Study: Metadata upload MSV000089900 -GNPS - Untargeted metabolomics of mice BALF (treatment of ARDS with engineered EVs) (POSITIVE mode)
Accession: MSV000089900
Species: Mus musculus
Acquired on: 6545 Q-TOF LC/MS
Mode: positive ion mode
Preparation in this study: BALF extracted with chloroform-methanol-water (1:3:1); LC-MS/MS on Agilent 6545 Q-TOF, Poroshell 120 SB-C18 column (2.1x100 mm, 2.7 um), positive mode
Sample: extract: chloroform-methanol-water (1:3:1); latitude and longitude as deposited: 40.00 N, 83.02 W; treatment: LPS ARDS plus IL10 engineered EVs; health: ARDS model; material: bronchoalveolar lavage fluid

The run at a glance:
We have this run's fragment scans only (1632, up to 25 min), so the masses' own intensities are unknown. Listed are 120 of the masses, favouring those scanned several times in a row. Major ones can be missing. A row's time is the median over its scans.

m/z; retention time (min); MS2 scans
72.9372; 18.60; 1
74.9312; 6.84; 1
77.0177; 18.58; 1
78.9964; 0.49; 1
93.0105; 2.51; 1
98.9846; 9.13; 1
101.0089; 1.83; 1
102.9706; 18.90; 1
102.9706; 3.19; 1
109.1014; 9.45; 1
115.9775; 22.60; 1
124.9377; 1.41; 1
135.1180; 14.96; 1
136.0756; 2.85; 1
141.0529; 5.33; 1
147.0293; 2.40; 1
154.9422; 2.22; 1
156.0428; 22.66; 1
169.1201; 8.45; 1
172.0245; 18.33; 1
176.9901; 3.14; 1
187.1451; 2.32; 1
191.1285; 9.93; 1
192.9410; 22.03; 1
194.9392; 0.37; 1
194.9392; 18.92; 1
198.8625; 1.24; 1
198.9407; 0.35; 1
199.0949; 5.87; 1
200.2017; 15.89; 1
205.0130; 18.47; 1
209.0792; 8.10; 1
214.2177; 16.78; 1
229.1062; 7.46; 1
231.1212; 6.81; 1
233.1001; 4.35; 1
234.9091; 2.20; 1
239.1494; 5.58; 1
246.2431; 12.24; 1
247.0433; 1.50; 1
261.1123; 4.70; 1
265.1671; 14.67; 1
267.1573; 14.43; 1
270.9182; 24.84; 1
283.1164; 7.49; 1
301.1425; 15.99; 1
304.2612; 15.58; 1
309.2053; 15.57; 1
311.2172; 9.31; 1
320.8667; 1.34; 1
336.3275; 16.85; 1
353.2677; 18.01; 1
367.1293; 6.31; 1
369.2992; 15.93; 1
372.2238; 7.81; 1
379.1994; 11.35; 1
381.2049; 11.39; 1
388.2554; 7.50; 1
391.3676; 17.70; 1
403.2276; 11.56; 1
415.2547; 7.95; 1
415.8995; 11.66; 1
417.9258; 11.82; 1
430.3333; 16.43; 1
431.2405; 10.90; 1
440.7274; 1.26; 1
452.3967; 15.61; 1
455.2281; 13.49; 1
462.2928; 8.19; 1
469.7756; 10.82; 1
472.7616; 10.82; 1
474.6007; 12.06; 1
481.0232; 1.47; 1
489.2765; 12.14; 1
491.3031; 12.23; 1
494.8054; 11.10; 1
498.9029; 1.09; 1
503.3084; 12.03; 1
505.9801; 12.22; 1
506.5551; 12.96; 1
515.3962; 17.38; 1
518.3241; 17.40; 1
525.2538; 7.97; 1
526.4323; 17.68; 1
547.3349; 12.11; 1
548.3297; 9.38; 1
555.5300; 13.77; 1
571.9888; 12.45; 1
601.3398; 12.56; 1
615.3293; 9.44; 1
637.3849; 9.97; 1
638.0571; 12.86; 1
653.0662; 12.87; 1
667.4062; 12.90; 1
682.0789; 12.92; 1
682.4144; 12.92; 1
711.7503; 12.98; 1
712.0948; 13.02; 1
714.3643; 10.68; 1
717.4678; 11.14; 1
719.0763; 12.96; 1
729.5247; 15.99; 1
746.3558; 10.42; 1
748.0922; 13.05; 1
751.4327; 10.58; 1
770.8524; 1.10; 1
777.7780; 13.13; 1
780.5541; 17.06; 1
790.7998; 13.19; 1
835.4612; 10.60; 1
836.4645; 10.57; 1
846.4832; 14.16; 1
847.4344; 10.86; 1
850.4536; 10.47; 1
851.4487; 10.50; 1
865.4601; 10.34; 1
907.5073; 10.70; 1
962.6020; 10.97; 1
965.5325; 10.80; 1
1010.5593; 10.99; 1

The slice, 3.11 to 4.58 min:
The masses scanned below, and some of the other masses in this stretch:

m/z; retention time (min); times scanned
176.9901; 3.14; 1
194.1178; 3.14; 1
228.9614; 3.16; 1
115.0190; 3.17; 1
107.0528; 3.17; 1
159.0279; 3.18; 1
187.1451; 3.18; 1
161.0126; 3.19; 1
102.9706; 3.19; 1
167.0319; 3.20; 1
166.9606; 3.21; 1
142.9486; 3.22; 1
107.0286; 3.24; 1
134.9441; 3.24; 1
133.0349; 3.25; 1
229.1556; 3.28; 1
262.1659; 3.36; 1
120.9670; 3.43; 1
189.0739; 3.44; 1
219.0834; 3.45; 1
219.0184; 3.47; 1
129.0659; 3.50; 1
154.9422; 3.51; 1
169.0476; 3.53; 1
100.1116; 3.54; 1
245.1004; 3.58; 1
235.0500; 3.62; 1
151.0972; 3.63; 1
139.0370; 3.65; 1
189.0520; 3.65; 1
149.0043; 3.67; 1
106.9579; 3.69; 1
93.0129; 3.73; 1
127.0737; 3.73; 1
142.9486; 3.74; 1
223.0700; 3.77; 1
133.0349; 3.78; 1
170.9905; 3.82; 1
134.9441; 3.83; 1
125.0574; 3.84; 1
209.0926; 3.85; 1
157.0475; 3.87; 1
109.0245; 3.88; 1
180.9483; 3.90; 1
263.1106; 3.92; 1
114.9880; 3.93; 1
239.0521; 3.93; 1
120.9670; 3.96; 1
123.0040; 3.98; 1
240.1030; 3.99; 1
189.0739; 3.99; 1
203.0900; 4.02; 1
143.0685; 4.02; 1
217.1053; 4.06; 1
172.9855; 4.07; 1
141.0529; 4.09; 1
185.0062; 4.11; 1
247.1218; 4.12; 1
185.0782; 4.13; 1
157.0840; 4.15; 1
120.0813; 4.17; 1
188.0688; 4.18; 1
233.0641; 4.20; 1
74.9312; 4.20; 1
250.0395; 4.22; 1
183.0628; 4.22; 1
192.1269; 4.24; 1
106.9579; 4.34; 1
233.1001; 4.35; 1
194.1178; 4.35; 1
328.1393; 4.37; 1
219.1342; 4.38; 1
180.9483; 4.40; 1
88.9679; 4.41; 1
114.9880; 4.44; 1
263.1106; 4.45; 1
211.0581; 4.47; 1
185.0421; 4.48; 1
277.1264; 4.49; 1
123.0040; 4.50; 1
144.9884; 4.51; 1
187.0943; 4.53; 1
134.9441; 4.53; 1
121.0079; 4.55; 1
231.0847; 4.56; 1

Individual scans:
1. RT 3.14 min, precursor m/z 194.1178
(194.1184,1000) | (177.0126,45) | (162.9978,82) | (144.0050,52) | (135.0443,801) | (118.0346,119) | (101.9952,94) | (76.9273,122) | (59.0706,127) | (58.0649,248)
Likely formula C11H15NO2 ([M+H]+, ion C11H16NO2+). (p = 0.93).
Peak assignments:
  m/z 58.0649 C3H8N+ loss of C8H8O2
  m/z 135.0443 C8H7O2+ loss of C3H9N
  m/z 194.1184 C11H16NO2+ (precursor)
Chance of each structure for C11H15NO2 [M+H]+:
  0.07 1,3-Benzodioxolylbutanamine, CCC(N)Cc1ccc2c(c1)OCO2
  0.03 CNC(C)Cc1cccc(C(=O)O)c1 (in silico)
  0.90 none of these

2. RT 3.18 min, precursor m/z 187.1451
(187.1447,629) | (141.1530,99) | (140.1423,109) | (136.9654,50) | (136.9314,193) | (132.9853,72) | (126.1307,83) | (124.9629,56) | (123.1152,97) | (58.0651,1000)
Ion formula probably C9H19N2O2+. (p = 0.53).
Peak assignments:
  m/z 58.0651 C3H8N+ loss of C6H11NO2
  m/z 187.1447 C9H19N2O2+ (precursor)

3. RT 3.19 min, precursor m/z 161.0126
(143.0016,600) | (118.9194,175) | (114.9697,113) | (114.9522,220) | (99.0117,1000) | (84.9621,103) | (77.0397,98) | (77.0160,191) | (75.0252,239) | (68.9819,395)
Precursor loses H2O to 143.0016, C2H6O to 114.9697.

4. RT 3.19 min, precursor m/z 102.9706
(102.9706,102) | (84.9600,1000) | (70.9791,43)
Reads as inorganic or metal-containing ion. This scan alone may not settle the call. (p = 0.74)

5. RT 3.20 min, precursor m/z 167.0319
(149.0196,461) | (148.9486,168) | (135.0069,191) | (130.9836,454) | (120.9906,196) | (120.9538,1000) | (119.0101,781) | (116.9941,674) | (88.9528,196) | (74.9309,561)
Reads as inorganic or metal-containing ion. (p = 0.80)

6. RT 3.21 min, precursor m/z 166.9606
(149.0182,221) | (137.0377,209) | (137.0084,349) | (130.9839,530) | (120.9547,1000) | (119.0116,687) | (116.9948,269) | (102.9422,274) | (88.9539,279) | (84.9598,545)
Reads as inorganic or metal-containing ion. This scan alone may not settle the call. (p = 0.78)

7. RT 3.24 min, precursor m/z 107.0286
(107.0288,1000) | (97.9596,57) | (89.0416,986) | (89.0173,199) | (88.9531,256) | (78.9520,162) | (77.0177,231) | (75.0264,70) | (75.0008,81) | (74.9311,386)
Precursor loses H2O to 89.0173, CH2O to 77.0177.

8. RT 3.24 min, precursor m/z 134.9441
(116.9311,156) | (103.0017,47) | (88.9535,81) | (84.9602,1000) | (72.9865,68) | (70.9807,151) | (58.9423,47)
Reads as inorganic or metal-containing ion. (p = 0.80)

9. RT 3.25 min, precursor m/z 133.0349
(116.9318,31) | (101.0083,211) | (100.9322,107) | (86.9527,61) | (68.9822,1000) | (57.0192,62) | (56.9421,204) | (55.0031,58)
Reads as magnesium adduct ion (MgC3H9O4+). (p = 0.74)

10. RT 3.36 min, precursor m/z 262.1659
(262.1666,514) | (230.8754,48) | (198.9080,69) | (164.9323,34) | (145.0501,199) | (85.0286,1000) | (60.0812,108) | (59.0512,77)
[M+H]+ of CAR 5:0;O, C12H23NO5 (rule-based lipid annotation).
Peak assignments:
  m/z 60.0812 C3H10N+
  m/z 85.0286 C4H5O2+ loss of C8H19NO3
  m/z 145.0501 C6H9O4+ loss of C6H15NO
  m/z 262.1666 C12H24NO5+ (precursor)

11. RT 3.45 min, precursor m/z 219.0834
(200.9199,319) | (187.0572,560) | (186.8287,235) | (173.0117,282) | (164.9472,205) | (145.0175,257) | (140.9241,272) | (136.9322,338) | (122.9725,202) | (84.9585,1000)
Precursor loses CH4O to 187.0572.

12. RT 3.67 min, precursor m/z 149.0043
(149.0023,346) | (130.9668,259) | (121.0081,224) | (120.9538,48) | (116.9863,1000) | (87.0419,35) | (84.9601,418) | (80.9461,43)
Reads as inorganic or metal-containing ion. (p = 0.80)

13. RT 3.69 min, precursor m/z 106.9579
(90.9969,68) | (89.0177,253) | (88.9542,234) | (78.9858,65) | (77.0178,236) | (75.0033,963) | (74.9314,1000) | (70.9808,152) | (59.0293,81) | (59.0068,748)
Precursor loses CH4O to 74.9314, HCl to 70.9808.

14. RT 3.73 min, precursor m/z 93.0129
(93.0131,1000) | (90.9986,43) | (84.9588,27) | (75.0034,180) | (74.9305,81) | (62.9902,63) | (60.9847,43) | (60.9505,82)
Ion formula probably CH5N2OS+. This scan alone may not settle the call.

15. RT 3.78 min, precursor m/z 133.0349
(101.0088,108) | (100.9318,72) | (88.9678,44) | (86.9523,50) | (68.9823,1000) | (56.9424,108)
Reads as magnesium adduct ion (MgC3H9O4+). (p = 0.74)

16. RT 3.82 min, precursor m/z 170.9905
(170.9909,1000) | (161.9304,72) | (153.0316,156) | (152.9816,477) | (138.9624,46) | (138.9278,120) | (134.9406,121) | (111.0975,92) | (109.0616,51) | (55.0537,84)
Reads as inorganic or metal-containing ion. This scan alone may not settle the call. (p = 0.78)

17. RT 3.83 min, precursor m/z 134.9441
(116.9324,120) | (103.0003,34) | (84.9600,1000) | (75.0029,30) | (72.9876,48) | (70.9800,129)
Reads as inorganic or metal-containing ion. (p = 0.80)

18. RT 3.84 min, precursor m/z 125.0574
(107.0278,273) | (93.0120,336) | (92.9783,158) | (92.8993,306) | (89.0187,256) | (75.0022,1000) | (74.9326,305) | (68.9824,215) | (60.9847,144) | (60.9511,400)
Not annotated.

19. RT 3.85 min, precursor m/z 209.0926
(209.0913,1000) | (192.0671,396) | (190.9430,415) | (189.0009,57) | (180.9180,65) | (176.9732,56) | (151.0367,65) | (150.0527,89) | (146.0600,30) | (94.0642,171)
Likely formula C10H12N2O3 ([M+H]+, ion C10H13N2O3+).

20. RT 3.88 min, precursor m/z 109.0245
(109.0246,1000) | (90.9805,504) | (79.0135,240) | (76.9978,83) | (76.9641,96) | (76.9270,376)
Precursor loses CH2O to 79.0135, CH4O to 76.9978.

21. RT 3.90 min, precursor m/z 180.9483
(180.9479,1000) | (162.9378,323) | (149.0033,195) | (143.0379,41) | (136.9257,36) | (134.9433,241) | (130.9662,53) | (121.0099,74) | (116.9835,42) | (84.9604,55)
Reads as inorganic or metal-containing ion. (p = 0.80)

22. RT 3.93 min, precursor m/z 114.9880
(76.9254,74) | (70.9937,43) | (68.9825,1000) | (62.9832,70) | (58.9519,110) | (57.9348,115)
Reads as inorganic or metal-containing ion. (p = 0.80)

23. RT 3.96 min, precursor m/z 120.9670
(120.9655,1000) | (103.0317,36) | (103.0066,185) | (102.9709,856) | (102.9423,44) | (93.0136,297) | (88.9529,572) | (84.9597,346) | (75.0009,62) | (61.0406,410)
Reads as inorganic or metal-containing ion. (p = 0.80)

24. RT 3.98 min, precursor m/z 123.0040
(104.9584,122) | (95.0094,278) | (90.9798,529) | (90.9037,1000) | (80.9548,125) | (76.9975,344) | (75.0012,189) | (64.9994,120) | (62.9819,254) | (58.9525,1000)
Reads as inorganic or metal-containing ion. This scan alone may not settle the call. (p = 0.77)

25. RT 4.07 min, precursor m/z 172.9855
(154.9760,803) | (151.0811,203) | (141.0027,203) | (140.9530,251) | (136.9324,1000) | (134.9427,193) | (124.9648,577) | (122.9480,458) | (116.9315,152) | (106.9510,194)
Reads as inorganic or metal-containing ion. (p = 0.80)

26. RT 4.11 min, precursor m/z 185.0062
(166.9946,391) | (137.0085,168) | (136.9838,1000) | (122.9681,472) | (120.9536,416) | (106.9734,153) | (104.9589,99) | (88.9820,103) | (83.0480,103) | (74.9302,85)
Reads as inorganic or metal-containing ion. (p = 0.80)

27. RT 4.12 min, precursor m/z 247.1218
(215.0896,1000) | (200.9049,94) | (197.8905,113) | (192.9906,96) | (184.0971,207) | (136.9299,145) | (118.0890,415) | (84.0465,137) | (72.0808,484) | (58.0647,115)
Ion formula probably C12H15N4O2+. This spectrum alone may not be enough to confirm it. Some main peaks are unassigned, so the spectrum may be mixed.

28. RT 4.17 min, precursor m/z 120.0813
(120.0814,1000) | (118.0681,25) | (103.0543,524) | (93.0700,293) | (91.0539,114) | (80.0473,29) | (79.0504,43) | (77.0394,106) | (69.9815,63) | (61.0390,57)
Ion formula C8H10N+; adduct and structure open. (p = 1.00).
Peak assignments:
  m/z 77.0394 C6H5+ loss of C2H5N
  m/z 91.0539 C7H7+ loss of CH3N
  m/z 93.0700 C7H9+ loss of HCN
  m/z 103.0543 C8H7+ loss of NH3
  m/z 120.0814 C8H10N+ (precursor)

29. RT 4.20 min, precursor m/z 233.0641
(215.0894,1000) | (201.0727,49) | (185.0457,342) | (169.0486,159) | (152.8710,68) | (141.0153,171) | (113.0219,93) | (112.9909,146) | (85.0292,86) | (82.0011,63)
Precursor loses CH2O2 + H2O to 169.0486.

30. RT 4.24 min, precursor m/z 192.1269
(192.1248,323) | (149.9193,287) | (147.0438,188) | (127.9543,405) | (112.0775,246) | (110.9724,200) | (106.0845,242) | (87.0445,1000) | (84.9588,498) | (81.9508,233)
No confident match or formula.

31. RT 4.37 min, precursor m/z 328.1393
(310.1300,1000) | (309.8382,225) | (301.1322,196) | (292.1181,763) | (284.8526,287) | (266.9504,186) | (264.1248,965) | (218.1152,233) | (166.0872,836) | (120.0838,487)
Likely formula C15H21NO7 ([M+H]+, ion C15H22NO7+). (p = 0.87). Likely class: Carboxylic acids and derivatives.
Peak assignments:
  m/z 166.0872 C9H12NO2+ loss of C6H10O5
  m/z 264.1248 C14H18NO4+ loss of CH2O2 + H2O
  m/z 292.1181 C15H18NO5+ loss of 2 H2O
  m/z 310.1300 C15H20NO6+ loss of H2O

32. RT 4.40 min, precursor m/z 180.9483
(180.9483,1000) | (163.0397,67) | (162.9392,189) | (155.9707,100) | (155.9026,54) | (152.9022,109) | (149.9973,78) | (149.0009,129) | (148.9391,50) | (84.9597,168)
Reads as inorganic or metal-containing ion. This scan alone may not settle the call. (p = 0.78)

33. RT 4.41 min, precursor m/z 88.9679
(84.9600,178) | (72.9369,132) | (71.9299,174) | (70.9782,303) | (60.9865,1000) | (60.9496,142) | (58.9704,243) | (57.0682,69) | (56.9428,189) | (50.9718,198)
Reads as inorganic or metal-containing ion. (p = 0.80)

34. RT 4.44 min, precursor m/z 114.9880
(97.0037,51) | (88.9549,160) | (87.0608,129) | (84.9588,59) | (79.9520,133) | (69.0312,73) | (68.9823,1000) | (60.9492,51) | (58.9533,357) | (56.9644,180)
Reads as inorganic or metal-containing ion. (p = 0.80)

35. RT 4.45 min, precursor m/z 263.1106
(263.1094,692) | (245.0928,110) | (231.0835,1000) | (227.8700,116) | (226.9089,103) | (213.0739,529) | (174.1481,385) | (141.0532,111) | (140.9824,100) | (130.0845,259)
Precursor loses CH4O to 231.0835.

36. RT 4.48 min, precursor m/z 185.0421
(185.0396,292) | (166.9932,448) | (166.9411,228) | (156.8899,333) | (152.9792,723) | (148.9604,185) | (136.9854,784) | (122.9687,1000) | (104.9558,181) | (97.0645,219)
Ion formula probably C6H10NaO5+. This ion alone may not settle the call. Some main peaks are unassigned, so the spectrum may be mixed.

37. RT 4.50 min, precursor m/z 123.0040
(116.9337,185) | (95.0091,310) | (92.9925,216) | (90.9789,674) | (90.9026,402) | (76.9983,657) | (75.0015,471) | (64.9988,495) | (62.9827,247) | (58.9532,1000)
Precursor loses CO to 95.0091, CH2O2 to 76.9983, CH4S to 75.0015, C2H4O2 to 62.9827.

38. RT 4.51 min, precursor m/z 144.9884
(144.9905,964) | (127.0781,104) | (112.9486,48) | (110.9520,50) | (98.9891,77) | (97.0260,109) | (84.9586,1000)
Reads as inorganic or metal-containing ion. (p = 0.80)

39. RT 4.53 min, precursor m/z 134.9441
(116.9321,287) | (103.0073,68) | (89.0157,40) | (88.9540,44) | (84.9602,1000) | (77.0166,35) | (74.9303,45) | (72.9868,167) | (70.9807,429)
Reads as inorganic or metal-containing ion. (p = 0.80)

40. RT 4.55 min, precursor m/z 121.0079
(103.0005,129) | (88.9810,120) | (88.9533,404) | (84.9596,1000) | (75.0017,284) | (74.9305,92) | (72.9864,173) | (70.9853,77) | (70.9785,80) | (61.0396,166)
Reads as inorganic or metal-containing ion. (p = 0.80)

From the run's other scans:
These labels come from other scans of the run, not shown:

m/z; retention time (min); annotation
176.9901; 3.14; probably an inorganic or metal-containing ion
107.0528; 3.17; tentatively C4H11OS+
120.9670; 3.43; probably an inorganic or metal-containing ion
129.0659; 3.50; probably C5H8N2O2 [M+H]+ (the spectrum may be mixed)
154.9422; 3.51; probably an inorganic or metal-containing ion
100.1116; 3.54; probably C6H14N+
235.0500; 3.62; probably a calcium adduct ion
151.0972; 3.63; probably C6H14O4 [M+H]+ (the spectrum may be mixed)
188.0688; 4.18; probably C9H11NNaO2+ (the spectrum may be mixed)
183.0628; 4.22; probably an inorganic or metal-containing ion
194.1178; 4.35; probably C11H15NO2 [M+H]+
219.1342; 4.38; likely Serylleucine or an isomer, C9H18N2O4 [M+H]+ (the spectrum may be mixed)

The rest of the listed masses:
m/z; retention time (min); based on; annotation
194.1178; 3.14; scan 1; probably C11H15NO2 [M+H]+
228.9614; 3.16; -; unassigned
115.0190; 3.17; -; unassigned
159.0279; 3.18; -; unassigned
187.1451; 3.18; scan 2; tentatively C9H19N2O2+
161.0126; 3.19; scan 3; unassigned
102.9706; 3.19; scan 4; probably an inorganic or metal-containing ion
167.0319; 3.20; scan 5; probably an inorganic or metal-containing ion
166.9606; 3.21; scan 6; probably an inorganic or metal-containing ion
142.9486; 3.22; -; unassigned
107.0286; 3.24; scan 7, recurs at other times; unassigned (perhaps background, or a peak's tail)
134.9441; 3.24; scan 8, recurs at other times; probably an inorganic or metal-containing ion (perhaps background, or a peak's tail)
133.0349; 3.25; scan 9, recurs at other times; probably a magnesium adduct ion (perhaps background, or a peak's tail)
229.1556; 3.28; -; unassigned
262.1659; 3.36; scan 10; CAR 5:0;O, C12H23NO5 [M+H]+
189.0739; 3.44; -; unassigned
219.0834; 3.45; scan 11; unassigned
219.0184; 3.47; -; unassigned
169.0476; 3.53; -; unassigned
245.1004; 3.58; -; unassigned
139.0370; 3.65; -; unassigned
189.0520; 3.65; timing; probably [M+K]+ of the molecule that gives 151.0972 (C6H14O4)
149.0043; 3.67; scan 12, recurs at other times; probably an inorganic or metal-containing ion (perhaps background, or a peak's tail)
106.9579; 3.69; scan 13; unassigned
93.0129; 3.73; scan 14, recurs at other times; tentatively CH5N2OS+ (perhaps background, or a peak's tail)
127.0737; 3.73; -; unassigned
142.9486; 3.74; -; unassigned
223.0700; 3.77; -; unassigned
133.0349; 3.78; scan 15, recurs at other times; probably a magnesium adduct ion (perhaps background, or a peak's tail)
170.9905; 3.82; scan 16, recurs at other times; probably an inorganic or metal-containing ion (perhaps background, or a peak's tail)
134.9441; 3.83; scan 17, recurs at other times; probably an inorganic or metal-containing ion (perhaps background, or a peak's tail)
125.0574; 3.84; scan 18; unassigned
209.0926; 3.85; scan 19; probably C10H12N2O3 [M+H]+
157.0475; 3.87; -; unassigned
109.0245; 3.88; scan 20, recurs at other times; unassigned (perhaps background, or a peak's tail)
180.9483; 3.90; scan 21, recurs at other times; probably an inorganic or metal-containing ion (perhaps background, or a peak's tail)
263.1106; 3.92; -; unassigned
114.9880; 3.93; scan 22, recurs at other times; probably an inorganic or metal-containing ion (perhaps background, or a peak's tail)
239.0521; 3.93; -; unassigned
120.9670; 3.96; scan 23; probably an inorganic or metal-containing ion
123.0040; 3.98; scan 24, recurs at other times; probably an inorganic or metal-containing ion (perhaps background, or a peak's tail)
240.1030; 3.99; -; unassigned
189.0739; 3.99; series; likely a PEG-type polymer or detergent, in a series 44.026 Da apart in neutral mass
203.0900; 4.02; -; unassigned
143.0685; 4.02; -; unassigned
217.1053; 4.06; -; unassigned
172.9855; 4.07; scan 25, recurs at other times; probably an inorganic or metal-containing ion (perhaps background, or a peak's tail)
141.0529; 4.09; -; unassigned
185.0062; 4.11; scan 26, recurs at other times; probably an inorganic or metal-containing ion (perhaps background, or a peak's tail)
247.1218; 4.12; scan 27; tentatively C12H15N4O2+ (the spectrum may be mixed)
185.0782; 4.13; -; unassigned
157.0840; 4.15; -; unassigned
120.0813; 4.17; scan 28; C8H10N+
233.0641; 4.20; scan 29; unassigned
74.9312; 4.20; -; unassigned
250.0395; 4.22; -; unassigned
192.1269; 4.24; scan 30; unassigned
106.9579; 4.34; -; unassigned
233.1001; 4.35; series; likely a PEG-type polymer or detergent, in a series 44.026 Da apart in neutral mass
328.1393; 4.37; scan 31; probably C15H21NO7 [M+H]+
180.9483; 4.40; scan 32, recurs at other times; probably an inorganic or metal-containing ion (perhaps background, or a peak's tail)
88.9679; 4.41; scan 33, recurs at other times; probably an inorganic or metal-containing ion (perhaps background, or a peak's tail)
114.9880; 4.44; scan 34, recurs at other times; probably an inorganic or metal-containing ion (perhaps background, or a peak's tail)
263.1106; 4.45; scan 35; unassigned
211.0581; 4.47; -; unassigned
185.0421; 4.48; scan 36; tentatively C6H10NaO5+ (the spectrum may be mixed)
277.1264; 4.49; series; likely a PEG-type polymer or detergent, in a series 44.026 Da apart in neutral mass
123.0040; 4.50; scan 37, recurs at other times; unassigned (perhaps background, or a peak's tail)
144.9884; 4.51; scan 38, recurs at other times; probably an inorganic or metal-containing ion (perhaps background, or a peak's tail)
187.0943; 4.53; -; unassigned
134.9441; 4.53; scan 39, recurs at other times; probably an inorganic or metal-containing ion (perhaps background, or a peak's tail)
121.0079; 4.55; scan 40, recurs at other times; probably an inorganic or metal-containing ion (perhaps background, or a peak's tail)
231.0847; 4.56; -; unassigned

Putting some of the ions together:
- At 3.63 min, 2 masses probably come from one molecule, C6H14O4: 151.0972 [M+H]+ and 189.0520 [M+K]+.